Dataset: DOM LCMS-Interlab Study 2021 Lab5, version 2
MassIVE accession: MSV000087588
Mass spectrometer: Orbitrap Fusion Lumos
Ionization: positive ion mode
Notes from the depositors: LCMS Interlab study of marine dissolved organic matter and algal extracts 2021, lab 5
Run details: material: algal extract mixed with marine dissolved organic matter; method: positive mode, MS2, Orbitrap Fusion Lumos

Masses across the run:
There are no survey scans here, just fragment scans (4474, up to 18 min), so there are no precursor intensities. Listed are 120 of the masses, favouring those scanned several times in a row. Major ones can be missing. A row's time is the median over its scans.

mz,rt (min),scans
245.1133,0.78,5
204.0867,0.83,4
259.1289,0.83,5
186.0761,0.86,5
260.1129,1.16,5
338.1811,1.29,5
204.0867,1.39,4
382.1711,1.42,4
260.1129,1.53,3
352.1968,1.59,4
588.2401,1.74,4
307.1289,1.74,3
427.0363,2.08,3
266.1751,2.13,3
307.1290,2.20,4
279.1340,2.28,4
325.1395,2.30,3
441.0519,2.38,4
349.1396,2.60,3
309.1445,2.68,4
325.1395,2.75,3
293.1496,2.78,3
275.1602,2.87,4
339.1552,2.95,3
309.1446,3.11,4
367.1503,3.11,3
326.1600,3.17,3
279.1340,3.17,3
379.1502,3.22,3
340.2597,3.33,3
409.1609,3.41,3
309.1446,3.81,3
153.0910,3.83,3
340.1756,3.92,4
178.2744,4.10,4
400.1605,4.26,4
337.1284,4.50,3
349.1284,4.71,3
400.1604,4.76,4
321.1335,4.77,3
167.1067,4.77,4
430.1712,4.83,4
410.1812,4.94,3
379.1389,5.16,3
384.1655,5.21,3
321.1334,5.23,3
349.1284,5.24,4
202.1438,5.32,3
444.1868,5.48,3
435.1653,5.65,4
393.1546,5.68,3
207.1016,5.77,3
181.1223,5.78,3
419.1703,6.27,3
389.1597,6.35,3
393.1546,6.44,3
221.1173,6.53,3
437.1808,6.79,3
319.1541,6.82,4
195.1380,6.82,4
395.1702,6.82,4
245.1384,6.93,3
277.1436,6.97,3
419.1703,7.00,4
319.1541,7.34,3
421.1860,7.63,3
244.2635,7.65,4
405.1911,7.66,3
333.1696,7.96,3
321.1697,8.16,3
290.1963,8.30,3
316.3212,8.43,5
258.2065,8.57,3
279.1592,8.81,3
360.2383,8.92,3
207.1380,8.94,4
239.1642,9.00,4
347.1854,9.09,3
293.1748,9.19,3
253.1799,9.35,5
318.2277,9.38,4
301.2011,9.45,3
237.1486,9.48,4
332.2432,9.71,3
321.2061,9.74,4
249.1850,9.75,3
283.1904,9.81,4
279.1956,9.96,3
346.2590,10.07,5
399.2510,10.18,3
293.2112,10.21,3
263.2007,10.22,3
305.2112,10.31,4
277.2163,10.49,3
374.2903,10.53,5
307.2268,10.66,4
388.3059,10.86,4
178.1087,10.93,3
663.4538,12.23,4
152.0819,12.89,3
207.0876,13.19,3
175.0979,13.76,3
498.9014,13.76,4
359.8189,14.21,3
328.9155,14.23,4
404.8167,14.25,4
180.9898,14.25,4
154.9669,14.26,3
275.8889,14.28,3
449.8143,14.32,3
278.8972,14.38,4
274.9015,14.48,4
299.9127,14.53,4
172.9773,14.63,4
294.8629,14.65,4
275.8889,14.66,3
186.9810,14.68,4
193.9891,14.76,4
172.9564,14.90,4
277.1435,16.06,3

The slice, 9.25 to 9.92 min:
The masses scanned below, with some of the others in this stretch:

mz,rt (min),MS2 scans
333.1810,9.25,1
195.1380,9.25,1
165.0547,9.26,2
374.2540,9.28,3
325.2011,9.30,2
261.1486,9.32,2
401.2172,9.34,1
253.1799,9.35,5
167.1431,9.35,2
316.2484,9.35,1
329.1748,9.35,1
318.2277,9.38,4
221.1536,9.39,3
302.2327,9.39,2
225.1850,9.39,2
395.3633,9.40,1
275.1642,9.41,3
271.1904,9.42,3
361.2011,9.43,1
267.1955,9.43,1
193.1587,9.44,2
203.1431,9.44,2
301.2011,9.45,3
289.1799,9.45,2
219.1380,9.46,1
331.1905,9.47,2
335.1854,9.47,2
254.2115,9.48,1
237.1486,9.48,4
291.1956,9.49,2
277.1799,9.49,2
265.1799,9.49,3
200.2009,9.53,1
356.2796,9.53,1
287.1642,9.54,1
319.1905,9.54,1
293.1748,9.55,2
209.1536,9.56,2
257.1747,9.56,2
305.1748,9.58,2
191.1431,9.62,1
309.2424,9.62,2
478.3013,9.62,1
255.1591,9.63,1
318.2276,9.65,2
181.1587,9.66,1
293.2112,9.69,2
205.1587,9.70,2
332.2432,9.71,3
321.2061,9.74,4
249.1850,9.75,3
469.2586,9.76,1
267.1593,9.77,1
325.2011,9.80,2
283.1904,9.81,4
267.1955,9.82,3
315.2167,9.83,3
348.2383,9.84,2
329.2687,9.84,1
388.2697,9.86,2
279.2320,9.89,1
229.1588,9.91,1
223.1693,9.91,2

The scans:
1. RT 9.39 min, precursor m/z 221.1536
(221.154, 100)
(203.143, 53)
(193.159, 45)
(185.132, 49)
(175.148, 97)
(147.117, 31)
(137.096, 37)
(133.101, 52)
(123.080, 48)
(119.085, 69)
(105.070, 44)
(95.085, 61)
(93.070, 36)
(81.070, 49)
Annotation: Composition C14H21O2+; not identified further.
Fragment ions:
- 81.070: C6H9+
- 93.070: C7H9+
- 95.085: C7H11+
- 105.070: C8H9+
- 119.085: C9H11+
- 123.080: C8H11O+ loss of C6H10O
- 133.101: C10H13+ loss of C4H8O2
- 137.096: C9H13O+ loss of C5H8O
- 147.117: C11H15+ loss of C3H6O2
- 175.148: C13H19+ loss of CH2O2
- 185.132: C14H17+ loss of 2 H2O
- 193.159: C13H21O+ loss of CO
- 203.143: C14H19O+ loss of H2O
- 221.154: precursor

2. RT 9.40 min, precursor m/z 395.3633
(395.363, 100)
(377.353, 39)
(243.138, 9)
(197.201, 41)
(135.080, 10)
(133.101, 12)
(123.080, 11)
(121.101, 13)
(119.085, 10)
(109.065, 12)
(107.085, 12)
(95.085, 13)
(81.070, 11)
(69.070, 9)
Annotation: Tentative composition C24H47N2O2+. This scan alone may not settle the call.
Fragment ions:
- 69.070: C5H9+
- 81.070: C6H9+
- 95.085: C7H11+
- 107.085: C8H11+
- 109.065: C7H9O+
- 119.085: C9H11+
- 121.101: C9H13+
- 123.080: C8H11O+
- 133.101: C10H13+
- 135.080: C9H11O+
- 197.201: C12H25N2+
- 377.353: C24H45N2O+ loss of H2O
- 395.363: precursor

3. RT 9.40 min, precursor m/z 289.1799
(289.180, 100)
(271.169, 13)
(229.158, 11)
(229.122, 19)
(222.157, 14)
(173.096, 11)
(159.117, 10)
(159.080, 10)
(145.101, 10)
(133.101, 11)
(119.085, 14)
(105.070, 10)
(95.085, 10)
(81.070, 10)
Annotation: Composition C18H25O3+; not identified further.
Fragment ions:
- 81.070: C6H9+
- 95.085: C7H11+
- 105.070: C8H9+
- 119.085: C9H11+
- 133.101: C10H13+
- 145.101: C11H13+
- 159.080: C11H11O+
- 159.117: C12H15+
- 173.096: C12H13O+
- 229.122: C15H17O2+ loss of C3H8O
- 229.158: C16H21O+ loss of C2H4O2
- 271.169: C18H23O2+ loss of H2O
- 289.180: precursor

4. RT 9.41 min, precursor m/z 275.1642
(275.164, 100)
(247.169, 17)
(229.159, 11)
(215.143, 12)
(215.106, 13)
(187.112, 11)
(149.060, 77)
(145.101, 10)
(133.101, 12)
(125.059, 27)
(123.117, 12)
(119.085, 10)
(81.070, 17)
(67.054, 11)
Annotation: Composition C17H23O3+; not identified further.
Fragment ions:
- 67.054: C5H7+
- 81.070: C6H9+
- 119.085: C9H11+
- 123.117: C9H15+
- 125.059: C7H9O2+
- 133.101: C10H13+
- 145.101: C11H13+
- 149.060: C9H9O2+
- 187.112: C13H15O+ loss of C4H8O2
- 215.106: C14H15O2+ loss of C3H8O
- 215.143: C15H19O+ loss of C2H4O2
- 229.159: C16H21O+ loss of CH2O2
- 247.169: C16H23O2+ loss of CO
- 275.164: precursor

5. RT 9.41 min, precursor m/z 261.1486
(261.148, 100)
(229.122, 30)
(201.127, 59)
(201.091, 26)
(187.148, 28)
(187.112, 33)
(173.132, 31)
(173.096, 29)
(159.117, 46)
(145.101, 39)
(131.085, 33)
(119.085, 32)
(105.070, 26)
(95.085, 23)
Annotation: Composition C16H21O3+; not identified further.
Fragment ions:
- 95.085: C7H11+
- 105.070: C8H9+
- 119.085: C9H11+
- 131.085: C10H11+
- 145.101: C11H13+
- 159.117: C12H15+
- 173.096: C12H13O+ loss of C4H8O2
- 173.132: C13H17+ loss of C3H4O3
- 187.112: C13H15O+ loss of C3H6O2
- 187.148: C14H19+ loss of C2H2O3
- 201.091: C13H13O2+ loss of C3H8O
- 201.127: C14H17O+ loss of C2H4O2
- 229.122: C15H17O2+ loss of CH4O
- 261.148: precursor

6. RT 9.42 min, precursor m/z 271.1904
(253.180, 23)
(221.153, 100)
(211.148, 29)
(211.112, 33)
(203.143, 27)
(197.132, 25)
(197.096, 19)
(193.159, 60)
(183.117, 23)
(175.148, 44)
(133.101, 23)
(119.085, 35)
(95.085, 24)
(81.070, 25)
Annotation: Likely formula C15H26O4 ([M+H]+, ion C15H27O4+).
Fragment ions:
- 81.070: C6H9+
- 95.085: C7H11+
- 119.085: C9H11+
- 133.101: C10H13+
- 175.148: C13H19+
- 183.117: C14H15+
- 193.159: C13H21O+ loss of C2H6O3
- 203.143: C14H19O+
- 221.153: C14H21O2+
- 253.180: C15H25O3+ loss of H2O

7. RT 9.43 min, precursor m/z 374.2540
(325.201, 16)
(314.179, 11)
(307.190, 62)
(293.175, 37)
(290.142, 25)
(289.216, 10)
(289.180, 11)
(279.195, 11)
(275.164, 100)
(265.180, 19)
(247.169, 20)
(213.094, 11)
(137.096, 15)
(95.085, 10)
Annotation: Likely formula C19H32O6 ([M+NH4]+, ion C19H36NO6+).
Fragment ions:
- 95.085: C7H11+
- 137.096: C9H13O+
- 247.169: C16H23O2+
- 265.180: C16H25O3+
- 275.164: C17H23O3+
- 279.195: C17H27O3+
- 289.180: C18H25O3+
- 293.175: C17H25O4+
- 307.190: C18H27O4+
- 325.201: C18H29O5+

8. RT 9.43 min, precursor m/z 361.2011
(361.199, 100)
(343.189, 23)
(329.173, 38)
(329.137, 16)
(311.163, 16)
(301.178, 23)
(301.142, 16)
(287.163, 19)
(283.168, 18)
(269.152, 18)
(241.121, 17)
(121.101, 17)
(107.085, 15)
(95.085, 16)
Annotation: Composition C21H29O5+; not identified further.
Fragment ions:
- 95.085: C7H11+
- 107.085: C8H11+
- 121.101: C9H13+
- 241.121: C16H17O2+
- 269.152: C18H21O2+ loss of C3H8O3
- 287.163: C18H23O3+ loss of C3H6O2
- 343.189: C21H27O4+ loss of H2O
- 361.199: precursor

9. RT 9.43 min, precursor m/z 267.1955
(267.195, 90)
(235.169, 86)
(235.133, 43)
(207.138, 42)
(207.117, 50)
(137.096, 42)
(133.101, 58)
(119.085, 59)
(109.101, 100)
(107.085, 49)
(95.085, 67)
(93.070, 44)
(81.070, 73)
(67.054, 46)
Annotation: Composition C16H27O3+; not identified further.
Fragment ions:
- 67.054: C5H7+
- 81.070: C6H9+
- 93.070: C7H9+
- 95.085: C7H11+
- 107.085: C8H11+
- 109.101: C8H13+
- 119.085: C9H11+
- 133.101: C10H13+
- 137.096: C9H13O+
- 207.138: C13H19O2+ loss of C3H8O
- 235.169: C15H23O2+ loss of CH4O
- 267.195: precursor

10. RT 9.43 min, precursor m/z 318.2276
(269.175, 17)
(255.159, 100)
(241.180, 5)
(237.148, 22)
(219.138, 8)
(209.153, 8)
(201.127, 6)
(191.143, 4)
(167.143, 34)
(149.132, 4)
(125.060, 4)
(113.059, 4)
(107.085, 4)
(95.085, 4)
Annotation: Likely formula C16H28O5 ([M+NH4]+, ion C16H32NO5+).
Fragment ions:
- 95.085: C7H11+
- 107.085: C8H11+
- 113.059: C6H9O2+
- 125.060: C7H9O2+
- 149.132: C11H17+
- 167.143: C11H19O+
- 201.127: C14H17O+
- 209.153: C13H21O2+
- 219.138: C14H19O2+
- 237.148: C14H21O3+
- 241.180: C14H25O3+ loss of C2H7NO2
- 255.159: C14H23O4+
- 269.175: C15H25O4+
Possible structures for C16H28O5 [M+NH4]+ (probability):
- dimethyl 3-oxotetradecanedioate, COC(=O)CCCCCCCCCCC(=O)CC(=O)OC: 33%
- other: 67%

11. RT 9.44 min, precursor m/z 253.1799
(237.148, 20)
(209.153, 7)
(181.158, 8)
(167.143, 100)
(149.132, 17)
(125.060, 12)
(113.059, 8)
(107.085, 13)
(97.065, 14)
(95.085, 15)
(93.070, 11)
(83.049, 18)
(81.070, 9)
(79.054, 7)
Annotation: Comes out with scan 6, and together they fit one molecule, C15H26O4, as [M+H]+ there and [M+H-H2O]+ here. The ion is then C15H25O3+.
Fragment ions:
- 79.054: C6H7+
- 81.070: C6H9+
- 83.049: C5H7O+
- 93.070: C7H9+
- 95.085: C7H11+
- 97.065: C6H9O+
- 107.085: C8H11+
- 113.059: C6H9O2+
- 125.060: C7H9O2+
- 149.132: C11H17+
- 167.143: C11H19O+ loss of C4H6O2
- 181.158: C12H21O+ loss of C3H4O2
- 209.153: C13H21O2+ loss of C2H4O
- 237.148: C14H21O3+ loss of CH4

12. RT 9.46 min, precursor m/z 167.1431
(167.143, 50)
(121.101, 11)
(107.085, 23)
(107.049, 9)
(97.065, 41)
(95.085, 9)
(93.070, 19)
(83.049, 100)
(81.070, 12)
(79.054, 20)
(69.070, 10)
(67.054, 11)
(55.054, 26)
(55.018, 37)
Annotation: Composition C11H19O+; not identified further.
Fragment ions:
- 55.018: C3H3O+
- 55.054: C4H7+
- 67.054: C5H7+
- 69.070: C5H9+ loss of C6H10O
- 79.054: C6H7+ loss of C5H12O
- 81.070: C6H9+ loss of C5H10O
- 83.049: C5H7O+ loss of C6H12
- 93.070: C7H9+ loss of C4H10O
- 95.085: C7H11+ loss of C4H8O
- 97.065: C6H9O+ loss of C5H10
- 107.085: C8H11+ loss of C3H8O
- 121.101: C9H13+ loss of C2H6O
- 167.143: precursor

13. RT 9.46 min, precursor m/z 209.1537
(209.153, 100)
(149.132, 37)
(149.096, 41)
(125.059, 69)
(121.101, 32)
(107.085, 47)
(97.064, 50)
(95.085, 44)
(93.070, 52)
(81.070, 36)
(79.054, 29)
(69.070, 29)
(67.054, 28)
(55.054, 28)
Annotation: Composition C13H21O2+; not identified further.
Fragment ions:
- 55.054: C4H7+
- 67.054: C5H7+
- 69.070: C5H9+
- 79.054: C6H7+
- 81.070: C6H9+
- 93.070: C7H9+
- 95.085: C7H11+
- 97.064: C6H9O+
- 107.085: C8H11+
- 121.101: C9H13+ loss of C4H8O2
- 125.059: C7H9O2+ loss of C6H12
- 149.096: C10H13O+ loss of C3H8O
- 149.132: C11H17+ loss of C2H4O2
- 209.153: precursor

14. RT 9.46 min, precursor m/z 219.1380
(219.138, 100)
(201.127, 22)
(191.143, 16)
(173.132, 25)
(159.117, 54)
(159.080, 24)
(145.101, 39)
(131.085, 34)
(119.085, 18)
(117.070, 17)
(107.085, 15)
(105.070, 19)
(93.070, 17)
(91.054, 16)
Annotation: Composition C14H19O2+; not identified further.
Fragment ions:
- 91.054: C7H7+
- 93.070: C7H9+
- 105.070: C8H9+
- 107.085: C8H11+
- 117.070: C9H9+
- 119.085: C9H11+
- 131.085: C10H11+ loss of C4H8O2
- 145.101: C11H13+ loss of C3H6O2
- 159.080: C11H11O+ loss of C3H8O
- 159.117: C12H15+ loss of C2H4O2
- 173.132: C13H17+ loss of CH2O2
- 191.143: C13H19O+ loss of CO
- 201.127: C14H17O+ loss of H2O
- 219.138: precursor

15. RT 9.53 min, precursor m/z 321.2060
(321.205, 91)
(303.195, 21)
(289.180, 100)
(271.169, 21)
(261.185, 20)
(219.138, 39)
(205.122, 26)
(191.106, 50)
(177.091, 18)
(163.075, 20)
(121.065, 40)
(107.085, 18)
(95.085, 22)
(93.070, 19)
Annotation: Composition C19H29O4+; not identified further.
Fragment ions:
- 93.070: C7H9+
- 95.085: C7H11+
- 107.085: C8H11+
- 121.065: C8H9O+
- 163.075: C10H11O2+
- 177.091: C11H13O2+
- 191.106: C12H15O2+
- 205.122: C13H17O2+
- 219.138: C14H19O2+
- 261.185: C17H25O2+ loss of C2H4O2
- 271.169: C18H23O2+
- 289.180: C18H25O3+ loss of CH4O
- 303.195: C19H27O3+ loss of H2O
- 321.205: precursor

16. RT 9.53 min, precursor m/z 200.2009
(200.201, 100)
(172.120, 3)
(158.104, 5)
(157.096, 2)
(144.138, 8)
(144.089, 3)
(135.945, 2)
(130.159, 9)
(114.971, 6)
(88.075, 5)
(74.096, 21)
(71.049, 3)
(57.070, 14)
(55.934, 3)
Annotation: Likely formula C12H25NO ([M+H]+, ion C12H26NO+).
Fragment ions:
- 57.070: C4H9+
- 71.049: C4H7O+
- 74.096: C4H12N+
- 88.075: C4H10NO+
- 130.159: C8H20N+ loss of C4H6O
- 144.138: C8H18NO+ loss of C4H8
- 200.201: precursor
Possible structures for C12H25NO [M+H]+ (probability):
- N,N-dibutylbutanamide, CCCCN(CCCC)C(=O)CCC: 23%
- other: 77%

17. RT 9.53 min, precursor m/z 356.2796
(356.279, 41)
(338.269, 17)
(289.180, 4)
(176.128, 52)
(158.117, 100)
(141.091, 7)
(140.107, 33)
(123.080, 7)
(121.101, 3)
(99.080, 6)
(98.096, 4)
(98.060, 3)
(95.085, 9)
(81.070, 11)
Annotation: Composition C20H38NO4+; not identified further.
Fragment ions:
- 81.070: C6H9+
- 95.085: C7H11+
- 99.080: C6H11O+
- 123.080: C8H11O+
- 140.107: C8H14NO+
- 141.091: C8H13O2+
- 158.117: C8H16NO2+
- 176.128: C8H18NO3+
- 338.269: C20H36NO3+ loss of H2O
- 356.279: precursor

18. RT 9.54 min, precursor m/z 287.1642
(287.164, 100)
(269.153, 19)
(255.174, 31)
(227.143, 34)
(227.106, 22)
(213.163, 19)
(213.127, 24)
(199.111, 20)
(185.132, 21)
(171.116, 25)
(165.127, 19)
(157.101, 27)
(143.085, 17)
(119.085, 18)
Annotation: Composition C18H23O3+; not identified further.
Fragment ions:
- 119.085: C9H11+
- 143.085: C11H11+
- 157.101: C12H13+
- 165.127: C11H17O+
- 171.116: C13H15+
- 185.132: C14H17+
- 199.111: C14H15O+ loss of C4H8O2
- 213.127: C15H17O+ loss of C3H6O2
- 213.163: C16H21+ loss of C2H2O3
- 227.106: C15H15O2+ loss of C3H8O
- 227.143: C16H19O+ loss of C2H4O2
- 269.153: C18H21O2+ loss of H2O
- 287.164: precursor

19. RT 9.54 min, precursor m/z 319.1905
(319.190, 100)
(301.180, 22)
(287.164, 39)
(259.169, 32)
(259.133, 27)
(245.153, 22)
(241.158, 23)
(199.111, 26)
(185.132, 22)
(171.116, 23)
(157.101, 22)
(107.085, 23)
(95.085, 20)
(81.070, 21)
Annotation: Composition C19H27O4+; not identified further.
Fragment ions:
- 81.070: C6H9+
- 95.085: C7H11+
- 107.085: C8H11+
- 157.101: C12H13+
- 171.116: C13H15+
- 185.132: C14H17+
- 199.111: C14H15O+
- 241.158: C17H21O+ loss of C2H6O3
- 245.153: C16H21O2+ loss of C3H6O2
- 259.133: C16H19O3+ loss of C3H8O
- 259.169: C17H23O2+ loss of C2H4O2
- 287.164: C18H23O3+ loss of CH4O
- 301.180: C19H25O3+ loss of H2O
- 319.190: precursor

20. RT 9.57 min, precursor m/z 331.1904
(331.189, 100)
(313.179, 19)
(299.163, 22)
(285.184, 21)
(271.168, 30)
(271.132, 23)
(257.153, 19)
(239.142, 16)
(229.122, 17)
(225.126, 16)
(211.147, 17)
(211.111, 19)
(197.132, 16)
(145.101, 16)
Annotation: Composition C20H27O4+; not identified further.
Fragment ions:
- 145.101: C11H13+
- 197.132: C15H17+
- 211.111: C15H15O+
- 211.147: C16H19+
- 225.126: C16H17O+
- 229.122: C15H17O2+
- 239.142: C17H19O+ loss of C3H8O3
- 257.153: C17H21O2+ loss of C3H6O2
- 271.132: C17H19O3+ loss of C3H8O
- 271.168: C18H23O2+ loss of C2H4O2
- 285.184: C19H25O2+ loss of CH2O2
- 299.163: C19H23O3+ loss of CH4O
- 313.179: C20H25O3+ loss of H2O
- 331.189: precursor

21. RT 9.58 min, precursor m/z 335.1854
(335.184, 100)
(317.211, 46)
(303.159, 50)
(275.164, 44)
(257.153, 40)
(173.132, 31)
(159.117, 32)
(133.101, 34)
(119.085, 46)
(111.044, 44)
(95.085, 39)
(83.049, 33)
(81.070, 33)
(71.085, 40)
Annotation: Composition C19H27O5+; not identified further.
Fragment ions:
- 71.085: C5H11+
- 81.070: C6H9+
- 83.049: C5H7O+
- 95.085: C7H11+
- 111.044: C6H7O2+
- 119.085: C9H11+
- 133.101: C10H13+
- 159.117: C12H15+
- 173.132: C13H17+
- 257.153: C17H21O2+ loss of C2H6O3
- 275.164: C17H23O3+ loss of C2H4O2
- 303.159: C18H23O4+ loss of CH4O
- 335.184: precursor

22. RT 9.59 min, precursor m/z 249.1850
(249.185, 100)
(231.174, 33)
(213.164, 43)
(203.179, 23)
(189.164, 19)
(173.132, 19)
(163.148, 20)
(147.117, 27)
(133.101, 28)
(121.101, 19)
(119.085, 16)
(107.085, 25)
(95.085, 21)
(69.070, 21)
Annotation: Composition C16H25O2+; not identified further.
Fragment ions:
- 69.070: C5H9+
- 95.085: C7H11+
- 107.085: C8H11+
- 119.085: C9H11+
- 121.101: C9H13+
- 133.101: C10H13+
- 147.117: C11H15+
- 163.148: C12H19+ loss of C4H6O2
- 173.132: C13H17+ loss of C3H8O2
- 189.164: C14H21+ loss of C2H4O2
- 203.179: C15H23+ loss of CH2O2
- 213.164: C16H21+ loss of 2 H2O
- 231.174: C16H23O+ loss of H2O
- 249.185: precursor

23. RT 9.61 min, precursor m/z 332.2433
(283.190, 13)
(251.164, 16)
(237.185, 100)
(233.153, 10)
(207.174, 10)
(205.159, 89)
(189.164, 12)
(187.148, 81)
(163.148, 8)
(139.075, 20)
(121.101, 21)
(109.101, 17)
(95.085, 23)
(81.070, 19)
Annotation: Composition C17H34NO5+; not identified further.
Fragment ions:
- 81.070: C6H9+
- 95.085: C7H11+
- 109.101: C8H13+
- 121.101: C9H13+
- 139.075: C8H11O2+
- 163.148: C12H19+
- 187.148: C14H19+
- 189.164: C14H21+
- 205.159: C14H21O+
- 207.174: C14H23O+
- 233.153: C15H21O2+
- 237.185: C15H25O2+
- 251.164: C15H23O3+
- 283.190: C16H27O4+

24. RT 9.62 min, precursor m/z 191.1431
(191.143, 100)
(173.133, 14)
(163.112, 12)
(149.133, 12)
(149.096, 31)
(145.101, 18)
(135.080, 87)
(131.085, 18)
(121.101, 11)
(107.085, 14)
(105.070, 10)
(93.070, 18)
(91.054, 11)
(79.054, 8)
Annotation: Composition C13H19O+; not identified further.
Fragment ions:
- 79.054: C6H7+
- 91.054: C7H7+
- 93.070: C7H9+ loss of C6H10O
- 105.070: C8H9+ loss of C5H10O
- 107.085: C8H11+ loss of C5H8O
- 121.101: C9H13+ loss of C4H6O
- 131.085: C10H11+ loss of C3H8O
- 135.080: C9H11O+ loss of C4H8
- 145.101: C11H13+ loss of C2H6O
- 149.096: C10H13O+ loss of C3H6
- 149.133: C11H17+ loss of C2H2O
- 163.112: C11H15O+ loss of C2H4
- 173.133: C13H17+ loss of H2O
- 191.143: precursor

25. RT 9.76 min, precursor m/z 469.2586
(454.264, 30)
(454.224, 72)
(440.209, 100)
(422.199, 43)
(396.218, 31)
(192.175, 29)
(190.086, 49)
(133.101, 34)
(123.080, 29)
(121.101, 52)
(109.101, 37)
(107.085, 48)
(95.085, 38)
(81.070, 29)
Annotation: Tentative composition C28H37O6+.
Fragment ions:
- 81.070: C6H9+
- 95.085: C7H11+
- 107.085: C8H11+
- 109.101: C8H13+
- 121.101: C9H13+
- 123.080: C8H11O+
- 133.101: C10H13+

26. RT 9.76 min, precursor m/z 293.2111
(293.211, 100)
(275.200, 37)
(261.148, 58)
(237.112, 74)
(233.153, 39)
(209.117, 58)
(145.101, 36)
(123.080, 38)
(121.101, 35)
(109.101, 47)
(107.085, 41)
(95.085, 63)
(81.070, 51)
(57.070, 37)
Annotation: Composition C18H29O3+; not identified further.
Fragment ions:
- 57.070: C4H9+
- 81.070: C6H9+
- 95.085: C7H11+
- 107.085: C8H11+
- 109.101: C8H13+
- 121.101: C9H13+
- 123.080: C8H11O+
- 145.101: C11H13+
- 209.117: C12H17O3+ loss of C6H12
- 233.153: C15H21O2+ loss of C3H8O
- 275.200: C18H27O2+ loss of H2O
- 293.211: precursor

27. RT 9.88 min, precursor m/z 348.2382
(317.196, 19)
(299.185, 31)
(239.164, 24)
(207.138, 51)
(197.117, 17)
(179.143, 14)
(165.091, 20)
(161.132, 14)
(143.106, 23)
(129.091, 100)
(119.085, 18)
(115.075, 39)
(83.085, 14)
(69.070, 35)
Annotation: Likely formula C17H30O6 ([M+NH4]+, ion C17H34NO6+).
Fragment ions:
- 69.070: C5H9+
- 83.085: C6H11+
- 115.075: C6H11O2+
- 119.085: C9H11+
- 129.091: C7H13O2+
- 143.106: C8H15O2+
- 161.132: C12H17+
- 165.091: C10H13O2+
- 179.143: C12H19O+
- 239.164: C14H23O3+
- 299.185: C16H27O5+
- 317.196: C16H29O6+ loss of CH5N

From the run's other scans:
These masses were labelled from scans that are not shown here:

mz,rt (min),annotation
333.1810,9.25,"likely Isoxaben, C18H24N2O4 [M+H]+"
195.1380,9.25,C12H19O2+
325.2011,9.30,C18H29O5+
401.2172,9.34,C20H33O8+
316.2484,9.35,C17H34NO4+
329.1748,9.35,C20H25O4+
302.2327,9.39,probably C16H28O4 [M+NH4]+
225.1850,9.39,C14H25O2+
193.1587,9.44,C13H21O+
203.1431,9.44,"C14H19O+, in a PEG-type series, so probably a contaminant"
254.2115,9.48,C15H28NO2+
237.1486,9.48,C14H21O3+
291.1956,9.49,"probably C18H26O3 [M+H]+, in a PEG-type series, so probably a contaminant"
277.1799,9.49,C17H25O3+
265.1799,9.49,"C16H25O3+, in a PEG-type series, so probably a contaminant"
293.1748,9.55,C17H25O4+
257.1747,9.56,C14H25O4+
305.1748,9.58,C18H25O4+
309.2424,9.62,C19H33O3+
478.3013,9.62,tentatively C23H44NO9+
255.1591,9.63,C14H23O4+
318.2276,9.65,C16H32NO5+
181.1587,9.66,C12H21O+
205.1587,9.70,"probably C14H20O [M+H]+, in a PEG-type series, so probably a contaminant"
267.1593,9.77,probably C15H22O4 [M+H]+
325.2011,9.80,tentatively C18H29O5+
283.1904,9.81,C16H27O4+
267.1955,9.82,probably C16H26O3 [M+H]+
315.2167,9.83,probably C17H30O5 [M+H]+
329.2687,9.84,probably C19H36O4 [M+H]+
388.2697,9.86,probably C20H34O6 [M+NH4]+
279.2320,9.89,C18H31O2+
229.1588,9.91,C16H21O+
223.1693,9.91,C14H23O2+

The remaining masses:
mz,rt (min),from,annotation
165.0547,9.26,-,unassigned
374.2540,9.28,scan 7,probably C19H32O6 [M+NH4]+
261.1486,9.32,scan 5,C16H21O3+
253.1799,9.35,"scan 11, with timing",probably [M+H-H2O]+ of the molecule that gives 271.1904 (C15H26O4)
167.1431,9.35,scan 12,C11H19O+
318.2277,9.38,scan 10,probably C16H28O5 [M+NH4]+
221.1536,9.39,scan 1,"C14H21O2+, in a PEG-type series, so probably a contaminant"
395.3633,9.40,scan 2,tentatively C24H47N2O2+
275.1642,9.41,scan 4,C17H23O3+
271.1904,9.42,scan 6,probably C15H26O4 [M+H]+
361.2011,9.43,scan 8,C21H29O5+
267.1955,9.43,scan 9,C16H27O3+
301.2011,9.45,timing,probably [M+H]+ of the molecule that gives 318.2277 (C16H28O5)
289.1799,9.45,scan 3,C18H25O3+
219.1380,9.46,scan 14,C14H19O2+
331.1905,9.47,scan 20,C20H27O4+
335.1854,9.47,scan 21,C19H27O5+
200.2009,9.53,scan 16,probably C12H25NO [M+H]+
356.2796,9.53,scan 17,C20H38NO4+
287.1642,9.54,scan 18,C18H23O3+
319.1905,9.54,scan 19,C19H27O4+
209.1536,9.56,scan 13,C13H21O2+
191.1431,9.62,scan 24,C13H19O+
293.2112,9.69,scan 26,"C18H29O3+, in a PEG-type series, so probably a contaminant"
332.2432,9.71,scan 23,C17H34NO5+
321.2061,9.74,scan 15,C19H29O4+
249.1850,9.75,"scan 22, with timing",probably [M+H-H2O]+ of the molecule that gives 267.1955 (C16H26O3)
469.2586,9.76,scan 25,tentatively C28H37O6+
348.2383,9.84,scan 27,probably C17H30O6 [M+NH4]+

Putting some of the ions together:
- At 9.38 min, 2 masses probably come from one molecule, C16H28O5: 318.2277 [M+NH4]+ and 301.2011 [M+H]+.
- At 9.42 min, 2 masses probably come from one molecule, C15H26O4: 271.1904 [M+H]+ and 253.1799 [M+H-H2O]+.
- At 9.82 min, 2 masses probably come from one molecule, C16H26O3: 267.1955 [M+H]+ and 249.1850 [M+H-H2O]+.